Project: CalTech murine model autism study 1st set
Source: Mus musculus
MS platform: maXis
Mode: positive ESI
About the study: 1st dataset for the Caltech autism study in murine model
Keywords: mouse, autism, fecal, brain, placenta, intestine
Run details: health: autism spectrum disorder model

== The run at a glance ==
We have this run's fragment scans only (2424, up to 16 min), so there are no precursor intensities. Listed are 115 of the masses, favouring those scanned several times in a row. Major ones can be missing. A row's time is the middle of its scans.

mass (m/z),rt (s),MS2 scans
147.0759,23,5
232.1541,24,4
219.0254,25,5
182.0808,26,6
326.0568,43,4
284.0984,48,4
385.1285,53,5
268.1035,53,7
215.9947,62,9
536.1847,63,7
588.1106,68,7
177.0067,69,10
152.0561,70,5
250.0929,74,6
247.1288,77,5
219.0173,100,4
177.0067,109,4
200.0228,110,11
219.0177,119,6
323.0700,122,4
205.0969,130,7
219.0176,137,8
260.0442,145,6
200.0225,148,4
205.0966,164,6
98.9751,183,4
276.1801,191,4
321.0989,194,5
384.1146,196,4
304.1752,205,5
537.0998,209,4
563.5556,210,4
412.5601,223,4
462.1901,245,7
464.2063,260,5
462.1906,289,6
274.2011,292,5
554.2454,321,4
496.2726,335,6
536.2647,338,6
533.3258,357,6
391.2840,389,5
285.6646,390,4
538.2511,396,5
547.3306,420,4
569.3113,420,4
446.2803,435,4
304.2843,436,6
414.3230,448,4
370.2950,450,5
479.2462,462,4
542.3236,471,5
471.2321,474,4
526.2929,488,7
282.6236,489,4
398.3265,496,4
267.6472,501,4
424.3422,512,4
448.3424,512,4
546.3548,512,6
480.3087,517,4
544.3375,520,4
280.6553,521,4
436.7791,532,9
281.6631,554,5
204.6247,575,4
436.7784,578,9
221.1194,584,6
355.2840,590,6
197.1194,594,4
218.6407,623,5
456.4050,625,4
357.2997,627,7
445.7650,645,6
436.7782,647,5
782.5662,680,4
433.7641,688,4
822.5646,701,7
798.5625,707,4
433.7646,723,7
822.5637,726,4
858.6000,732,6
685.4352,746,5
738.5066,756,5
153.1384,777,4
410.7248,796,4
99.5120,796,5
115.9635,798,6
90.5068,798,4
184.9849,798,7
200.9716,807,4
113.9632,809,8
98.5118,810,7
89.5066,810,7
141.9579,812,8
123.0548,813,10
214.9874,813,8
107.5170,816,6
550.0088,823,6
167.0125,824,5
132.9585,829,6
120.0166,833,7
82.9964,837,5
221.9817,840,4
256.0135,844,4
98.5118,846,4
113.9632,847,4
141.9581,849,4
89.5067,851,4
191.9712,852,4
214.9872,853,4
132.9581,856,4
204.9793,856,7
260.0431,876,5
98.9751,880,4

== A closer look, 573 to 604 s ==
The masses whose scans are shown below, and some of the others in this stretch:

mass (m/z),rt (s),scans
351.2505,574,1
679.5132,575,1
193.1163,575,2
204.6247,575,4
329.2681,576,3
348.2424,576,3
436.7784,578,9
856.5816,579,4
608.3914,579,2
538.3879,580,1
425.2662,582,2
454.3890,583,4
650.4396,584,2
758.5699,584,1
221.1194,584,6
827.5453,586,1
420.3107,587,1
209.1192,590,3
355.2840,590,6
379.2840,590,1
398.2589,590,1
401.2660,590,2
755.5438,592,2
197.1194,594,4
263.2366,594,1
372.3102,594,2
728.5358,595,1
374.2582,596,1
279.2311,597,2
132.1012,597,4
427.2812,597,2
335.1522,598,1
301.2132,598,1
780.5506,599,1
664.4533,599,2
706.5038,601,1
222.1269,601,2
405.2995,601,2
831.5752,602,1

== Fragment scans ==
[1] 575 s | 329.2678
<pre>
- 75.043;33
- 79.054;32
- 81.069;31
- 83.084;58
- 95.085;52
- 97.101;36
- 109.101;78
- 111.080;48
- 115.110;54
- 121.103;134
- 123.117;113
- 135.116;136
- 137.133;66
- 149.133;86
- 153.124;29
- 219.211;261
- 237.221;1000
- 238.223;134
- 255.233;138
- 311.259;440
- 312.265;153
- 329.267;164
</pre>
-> The ion is C19H37O4+. Confidence 1.00.
Peak formulas, by exact mass:
95.085 = C7H11+
109.101 = C8H13+
111.080 = C7H11O+
123.117 = C9H15+
135.116 = C10H15+
137.133 = C10H17+ loss of C9H20O4
219.211 = C16H27+
237.221 = C16H29O+ loss of C3H8O3
311.259 = C19H35O3+ loss of H2O
329.267 = precursor

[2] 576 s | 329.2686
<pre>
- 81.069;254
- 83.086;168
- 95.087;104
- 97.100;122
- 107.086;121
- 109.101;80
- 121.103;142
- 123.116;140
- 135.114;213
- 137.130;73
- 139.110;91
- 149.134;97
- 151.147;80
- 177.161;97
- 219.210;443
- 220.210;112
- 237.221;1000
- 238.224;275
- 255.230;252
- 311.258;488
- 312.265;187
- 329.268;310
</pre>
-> The ion is C19H37O4+. Confidence 1.00.
Peak formulas, by exact mass:
81.069 = C6H9+
83.086 = C6H11+
97.100 = C7H13+
107.086 = C8H11+
109.101 = C8H13+
123.116 = C9H15+
151.147 = C11H19+ loss of C8H18O4
219.210 = C16H27+
237.221 = C16H29O+ loss of C3H8O3
255.230 = C16H31O2+ loss of C3H6O2
311.258 = C19H35O3+ loss of H2O
329.268 = precursor

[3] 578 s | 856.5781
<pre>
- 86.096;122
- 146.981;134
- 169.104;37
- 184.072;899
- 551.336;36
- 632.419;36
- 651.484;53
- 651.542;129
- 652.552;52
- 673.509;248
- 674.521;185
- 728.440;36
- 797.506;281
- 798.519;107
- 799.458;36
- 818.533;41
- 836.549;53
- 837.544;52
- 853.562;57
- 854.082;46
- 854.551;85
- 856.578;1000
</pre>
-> A weak lead: PC 42:9, C50H82NO8P, [M+H]+. This scan alone may not settle the call. Confidence 0.68.
Peak formulas, by exact mass:
86.096 = C5H12N+
184.072 = C5H15NO4P+
651.542 = C40H76O4P+
797.506 = C47H74O8P+ loss of C3H9N
798.519 = C47H75O8P+•
856.578 = precursor

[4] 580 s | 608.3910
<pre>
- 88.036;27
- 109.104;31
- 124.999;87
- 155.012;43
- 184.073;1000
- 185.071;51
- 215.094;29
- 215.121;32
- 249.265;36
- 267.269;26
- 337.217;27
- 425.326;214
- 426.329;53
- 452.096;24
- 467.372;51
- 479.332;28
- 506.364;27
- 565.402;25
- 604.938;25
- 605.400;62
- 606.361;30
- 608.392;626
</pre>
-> The ion is C30H59NO9P+. Confidence 0.99.
Peak formulas, by exact mass:
124.999 = C2H6O4P+
184.073 = C5H15NO4P+
425.326 = C25H45O5+ loss of C5H14NO4P
467.372 = C28H51O5+ loss of C2H8NO4P
608.392 = precursor

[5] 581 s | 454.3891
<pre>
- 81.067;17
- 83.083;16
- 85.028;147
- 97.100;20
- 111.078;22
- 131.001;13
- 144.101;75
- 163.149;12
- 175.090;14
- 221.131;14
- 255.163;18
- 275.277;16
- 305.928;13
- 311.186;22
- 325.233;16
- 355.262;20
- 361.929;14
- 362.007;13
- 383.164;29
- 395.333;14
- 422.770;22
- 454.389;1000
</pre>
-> The ion is C27H52NO4+. Confidence 0.96. Likely class: Fatty Acyls.
Peak formulas, by exact mass:
85.028 = C4H5O2+
144.101 = C7H14NO2+
454.389 = precursor

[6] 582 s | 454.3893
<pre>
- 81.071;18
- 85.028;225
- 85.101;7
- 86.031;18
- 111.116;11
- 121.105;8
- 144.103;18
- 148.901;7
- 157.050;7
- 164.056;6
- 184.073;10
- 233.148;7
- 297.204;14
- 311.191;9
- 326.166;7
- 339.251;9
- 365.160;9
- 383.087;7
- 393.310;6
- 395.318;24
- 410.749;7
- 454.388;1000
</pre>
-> The ion is C27H52NO4+. Confidence 0.99.
Peak formulas, by exact mass:
85.028 = C4H5O2+
111.116 = C8H15+
297.204 = C17H29O4+ loss of C10H23N
339.251 = C20H35O4+ loss of C7H17N
454.388 = precursor

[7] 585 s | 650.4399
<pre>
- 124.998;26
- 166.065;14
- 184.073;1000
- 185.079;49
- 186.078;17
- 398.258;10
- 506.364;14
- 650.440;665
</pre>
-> The ion is C33H65NO9P+. Confidence 1.00.
Peak formulas, by exact mass:
184.073 = C5H15NO4P+
650.440 = precursor

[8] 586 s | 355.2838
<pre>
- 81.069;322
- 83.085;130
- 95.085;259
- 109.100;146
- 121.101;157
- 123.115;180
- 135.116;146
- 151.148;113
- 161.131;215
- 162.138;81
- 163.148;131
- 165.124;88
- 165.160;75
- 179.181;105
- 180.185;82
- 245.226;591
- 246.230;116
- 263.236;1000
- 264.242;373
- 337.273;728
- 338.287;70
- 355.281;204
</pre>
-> Level 3: C21H38O4 | [M+H]+ | MG 18:2 or isomer.
Peak formulas, by exact mass:
81.069 = C6H9+
83.085 = C6H11+
95.085 = C7H11+
109.100 = C8H13+
121.101 = C9H13+
123.115 = C9H15+
135.116 = C10H15+
151.148 = C11H19+
163.148 = C12H19+ loss of C9H20O4
245.226 = C18H29+
263.236 = C18H31O+ loss of C3H8O3
337.273 = C21H37O3+ loss of H2O
355.281 = precursor

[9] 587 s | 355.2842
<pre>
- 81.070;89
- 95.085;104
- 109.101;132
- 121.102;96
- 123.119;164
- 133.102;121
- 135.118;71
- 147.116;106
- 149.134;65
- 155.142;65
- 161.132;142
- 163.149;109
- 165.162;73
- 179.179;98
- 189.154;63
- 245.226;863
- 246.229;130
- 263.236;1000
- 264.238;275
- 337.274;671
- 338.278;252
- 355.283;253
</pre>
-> Ion C21H39O4+, likely [M+H]+ of C21H38O4; structure open. Confidence 0.97.
Peak formulas, by exact mass:
81.070 = C6H9+
95.085 = C7H11+
109.101 = C8H13+
147.116 = C11H15+
155.142 = C10H19O+
161.132 = C12H17+
165.162 = C12H21+ loss of C9H18O4
179.179 = C13H23+ loss of C8H16O4
245.226 = C18H29+
263.236 = C18H31O+ loss of C3H8O3
337.274 = C21H37O3+ loss of H2O
355.283 = precursor

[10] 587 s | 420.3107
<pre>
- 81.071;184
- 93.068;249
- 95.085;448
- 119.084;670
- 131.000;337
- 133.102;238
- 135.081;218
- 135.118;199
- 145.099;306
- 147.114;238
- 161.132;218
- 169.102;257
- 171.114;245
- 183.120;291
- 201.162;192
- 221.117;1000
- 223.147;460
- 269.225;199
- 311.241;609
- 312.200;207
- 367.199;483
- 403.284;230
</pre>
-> Best ion formula, uncertain: C25H42NO4+.

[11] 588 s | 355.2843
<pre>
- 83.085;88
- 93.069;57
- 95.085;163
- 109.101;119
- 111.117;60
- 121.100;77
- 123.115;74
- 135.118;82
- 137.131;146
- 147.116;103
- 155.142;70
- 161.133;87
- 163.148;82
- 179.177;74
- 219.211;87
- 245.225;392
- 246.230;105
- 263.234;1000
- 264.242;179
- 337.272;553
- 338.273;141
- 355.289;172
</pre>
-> Tentative: MG 18:2 (C21H38O4, [M+H]+).
Peak formulas, by exact mass:
83.085 = C6H11+
93.069 = C7H9+
95.085 = C7H11+
109.101 = C8H13+
111.117 = C8H15+
121.100 = C9H13+
137.131 = C10H17+
147.116 = C11H15+
155.142 = C10H19O+
161.133 = C12H17+
163.148 = C12H19+ loss of C9H20O4
245.225 = C18H29+
263.234 = C18H31O+ loss of C3H8O3
337.272 = C21H37O3+ loss of H2O

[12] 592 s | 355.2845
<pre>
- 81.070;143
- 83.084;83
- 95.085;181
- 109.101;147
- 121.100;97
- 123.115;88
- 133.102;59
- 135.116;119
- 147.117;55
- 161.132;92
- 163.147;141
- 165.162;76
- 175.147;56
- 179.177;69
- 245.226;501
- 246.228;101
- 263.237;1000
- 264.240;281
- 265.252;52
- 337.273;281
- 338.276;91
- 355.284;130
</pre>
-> [M+H]+ of MG 18:2, C21H38O4; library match, given at the level the spectrum supports. Double-bond position and branching are not determined.
Peak formulas, by exact mass:
81.070 = C6H9+
83.084 = C6H11+
95.085 = C7H11+
109.101 = C8H13+
121.100 = C9H13+
123.115 = C9H15+
135.116 = C10H15+
147.117 = C11H15+
161.132 = C12H17+
163.147 = C12H19+ loss of C9H20O4
175.147 = C13H19+
245.226 = C18H29+
263.237 = C18H31O+ loss of C3H8O3
265.252 = C18H33O+ loss of C3H6O3
337.273 = C21H37O3+ loss of H2O
355.284 = precursor

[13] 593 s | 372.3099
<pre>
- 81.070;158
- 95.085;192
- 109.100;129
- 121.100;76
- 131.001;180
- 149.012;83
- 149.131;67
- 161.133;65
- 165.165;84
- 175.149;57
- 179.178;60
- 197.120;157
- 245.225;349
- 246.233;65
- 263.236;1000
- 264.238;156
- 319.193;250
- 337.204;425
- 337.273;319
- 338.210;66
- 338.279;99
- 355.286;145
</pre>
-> Elutes with scan 12, and the two masses fit one molecule, C21H38O4, as [M+H]+ there and [M+NH4]+ here. The ion is then C21H42NO4+.
Peak formulas, by exact mass:
81.070 = C6H9+
95.085 = C7H11+
109.100 = C8H13+
121.100 = C9H13+
161.133 = C12H17+
179.178 = C13H23+ loss of C8H19NO4
245.225 = C18H29+
263.236 = C18H31O+
337.273 = C21H37O3+ loss of H2O + NH3

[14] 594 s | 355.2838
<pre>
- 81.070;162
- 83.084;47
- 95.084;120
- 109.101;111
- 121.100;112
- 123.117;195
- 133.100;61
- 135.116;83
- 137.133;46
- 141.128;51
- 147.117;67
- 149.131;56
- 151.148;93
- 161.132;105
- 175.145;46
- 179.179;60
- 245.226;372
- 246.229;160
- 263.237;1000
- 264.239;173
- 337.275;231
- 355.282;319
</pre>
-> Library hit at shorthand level: MG 18:2 | C21H38O4 | [M+H]+. The chain is known only by its carbons and double bonds.
Peak formulas, by exact mass:
81.070 = C6H9+
83.084 = C6H11+
95.084 = C7H11+
109.101 = C8H13+
121.100 = C9H13+
123.117 = C9H15+
133.100 = C10H13+
135.116 = C10H15+
137.133 = C10H17+
141.128 = C9H17O+
147.117 = C11H15+
149.131 = C11H17+
151.148 = C11H19+
161.132 = C12H17+
179.179 = C13H23+ loss of C8H16O4
245.226 = C18H29+
263.237 = C18H31O+ loss of C3H8O3
337.275 = C21H37O3+ loss of H2O
355.282 = precursor

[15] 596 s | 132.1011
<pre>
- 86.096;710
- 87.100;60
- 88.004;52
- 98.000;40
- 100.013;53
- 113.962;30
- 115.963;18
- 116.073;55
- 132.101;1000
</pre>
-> Ion C6H14NO2+, likely [M+H]+ of C6H13NO2; structure open. Confidence 0.93. Likely class: Carboxylic acids and derivatives. This scan alone may not settle the call.
Candidates for C6H13NO2 [M+H]+, with the chance of each:
0.47 Leucine, CC(C)CC(N)C(=O)O
0.06 Isoleucine, CCC(C)C(N)C(=O)O
0.47 not listed
Peak formulas, by exact mass:
86.096 = C5H12N+ loss of CH2O2
132.101 = precursor

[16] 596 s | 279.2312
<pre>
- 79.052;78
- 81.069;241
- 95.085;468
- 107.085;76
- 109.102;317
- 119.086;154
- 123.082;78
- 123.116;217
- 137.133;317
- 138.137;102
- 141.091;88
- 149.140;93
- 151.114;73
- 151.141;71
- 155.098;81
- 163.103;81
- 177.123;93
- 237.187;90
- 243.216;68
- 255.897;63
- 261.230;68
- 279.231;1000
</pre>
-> The ion is C18H31O2+.

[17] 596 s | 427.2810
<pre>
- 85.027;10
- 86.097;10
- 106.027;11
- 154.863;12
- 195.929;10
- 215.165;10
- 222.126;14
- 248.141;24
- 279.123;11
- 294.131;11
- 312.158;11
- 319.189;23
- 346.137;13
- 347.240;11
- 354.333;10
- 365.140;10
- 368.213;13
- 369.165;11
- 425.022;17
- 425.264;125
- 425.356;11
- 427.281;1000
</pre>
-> Best ion formula, uncertain: C25H40NaO4+. This ion alone may not settle the call.

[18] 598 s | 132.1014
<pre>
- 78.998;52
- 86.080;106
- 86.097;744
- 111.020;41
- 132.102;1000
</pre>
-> Ion C6H14NO2+, likely [M+H]+ of C6H13NO2; structure open. Confidence 0.96. Likely class: Carboxylic acids and derivatives.
Peak formulas, by exact mass:
86.097 = C5H12N+ loss of CH2O2
132.102 = precursor

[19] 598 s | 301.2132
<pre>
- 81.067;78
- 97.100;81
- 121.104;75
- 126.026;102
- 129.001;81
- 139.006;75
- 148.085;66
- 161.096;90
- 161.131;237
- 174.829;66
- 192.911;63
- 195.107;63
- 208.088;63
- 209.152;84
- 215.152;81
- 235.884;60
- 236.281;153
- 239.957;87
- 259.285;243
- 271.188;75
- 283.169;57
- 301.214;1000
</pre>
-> The ion is C18H30NaO2+. This ion alone may not settle the call.

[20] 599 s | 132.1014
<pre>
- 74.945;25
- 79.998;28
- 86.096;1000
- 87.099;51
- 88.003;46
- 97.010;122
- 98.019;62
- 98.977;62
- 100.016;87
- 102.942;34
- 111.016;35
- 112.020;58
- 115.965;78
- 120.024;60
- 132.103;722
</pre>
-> [M+H]+ of C6H13NO2; a weak lead is Leucine, CC(C)CC(N)C(=O)O or something close to it. Confidence 0.51.
Peak formulas, by exact mass:
86.096 = C5H12N+ loss of CH2O2
132.103 = precursor

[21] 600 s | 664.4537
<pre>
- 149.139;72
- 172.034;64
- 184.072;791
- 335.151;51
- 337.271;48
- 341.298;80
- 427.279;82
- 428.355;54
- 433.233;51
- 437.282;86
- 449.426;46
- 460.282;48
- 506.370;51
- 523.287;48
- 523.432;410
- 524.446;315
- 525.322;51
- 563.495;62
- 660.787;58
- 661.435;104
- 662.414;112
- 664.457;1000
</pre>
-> Best ion formula, uncertain: C34H67NO9P+. Confidence 0.59.
Peak formulas, by exact mass:
184.072 = C5H15NO4P+
337.271 = C21H37O3+
427.279 = C20H44O7P+
433.233 = C21H38O7P+
460.282 = C23H43NO6P+
523.432 = C32H59O5+ loss of C2H8NO4P
664.457 = precursor

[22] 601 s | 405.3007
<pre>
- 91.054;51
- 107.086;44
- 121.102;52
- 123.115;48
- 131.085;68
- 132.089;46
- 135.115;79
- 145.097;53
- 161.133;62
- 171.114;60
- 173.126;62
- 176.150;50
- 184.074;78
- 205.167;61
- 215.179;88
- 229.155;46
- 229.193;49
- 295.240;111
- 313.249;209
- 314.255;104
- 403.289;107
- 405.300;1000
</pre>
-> By mass alone: 131.085 C10H11+, 121.102 C9H13+, 107.086 C8H11+, 91.054 C7H7+. No formula scored well. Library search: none.

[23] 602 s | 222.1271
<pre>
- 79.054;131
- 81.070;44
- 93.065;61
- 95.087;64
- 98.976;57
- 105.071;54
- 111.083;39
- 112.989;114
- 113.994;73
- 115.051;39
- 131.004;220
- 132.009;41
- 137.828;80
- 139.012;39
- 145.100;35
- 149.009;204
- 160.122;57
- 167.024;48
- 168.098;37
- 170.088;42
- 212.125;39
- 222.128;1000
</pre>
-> By mass alone: 105.071 C8H9+, 81.070 C6H9+. No formula scored well. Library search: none.

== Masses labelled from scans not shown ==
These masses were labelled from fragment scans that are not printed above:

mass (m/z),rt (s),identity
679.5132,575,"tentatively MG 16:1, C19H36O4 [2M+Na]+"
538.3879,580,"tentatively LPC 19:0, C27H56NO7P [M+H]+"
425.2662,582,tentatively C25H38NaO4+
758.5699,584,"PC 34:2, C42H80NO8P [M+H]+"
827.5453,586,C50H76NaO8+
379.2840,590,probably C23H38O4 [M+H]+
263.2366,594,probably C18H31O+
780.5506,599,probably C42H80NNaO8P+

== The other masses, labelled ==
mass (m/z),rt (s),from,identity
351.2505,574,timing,probably [M+Na]+ of the molecule that gives 679.5132 (tentatively MG 16:1)
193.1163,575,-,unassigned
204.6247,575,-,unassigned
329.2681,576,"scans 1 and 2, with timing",probably [M+H]+ of the molecule that gives 679.5132 (tentatively MG 16:1)
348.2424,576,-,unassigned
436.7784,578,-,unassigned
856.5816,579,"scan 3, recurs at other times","tentatively PC 42:9, C50H82NO8P [M+H]+ (perhaps background, or a peak's tail)"
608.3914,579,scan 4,C30H59NO9P+
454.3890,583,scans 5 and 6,C27H52NO4+
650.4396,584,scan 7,C33H65NO9P+
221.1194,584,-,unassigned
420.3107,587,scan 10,tentatively C25H42NO4+
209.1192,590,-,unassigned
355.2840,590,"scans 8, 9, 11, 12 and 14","putatively MG 18:2, C21H38O4 [M+H]+"
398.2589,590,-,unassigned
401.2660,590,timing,probably [M+Na]+ of the molecule that gives 379.2840 (C23H38O4)
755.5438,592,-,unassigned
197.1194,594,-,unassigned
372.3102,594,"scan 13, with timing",probably [M+NH4]+ of the molecule that gives 355.2840 (putatively MG 18:2)
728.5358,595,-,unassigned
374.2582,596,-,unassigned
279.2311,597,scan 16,probably C18H31O2+
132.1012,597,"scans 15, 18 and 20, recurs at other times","tentatively Leucine or an isomer, C6H13NO2 [M+H]+ (perhaps background, or a peak's tail)"
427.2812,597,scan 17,tentatively C25H40NaO4+
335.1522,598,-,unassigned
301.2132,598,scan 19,probably C18H30NaO2+
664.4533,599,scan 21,tentatively C34H67NO9P+
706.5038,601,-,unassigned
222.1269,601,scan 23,unassigned
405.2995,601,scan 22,unassigned
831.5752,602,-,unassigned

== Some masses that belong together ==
- At 575 s, 3 masses probably come from one molecule, tentatively MG 16:1 (C19H36O4): 679.5132 [2M+Na]+, 329.2681 [M+H]+ and 351.2505 [M+Na]+.
- At 590 s, 2 masses probably come from one molecule, putatively MG 18:2 (C21H38O4): 355.2840 [M+H]+ and 372.3102 [M+NH4]+.
- At 590 s, 2 masses probably come from one molecule, C23H38O4: 379.2840 [M+H]+ and 401.2660 [M+Na]+.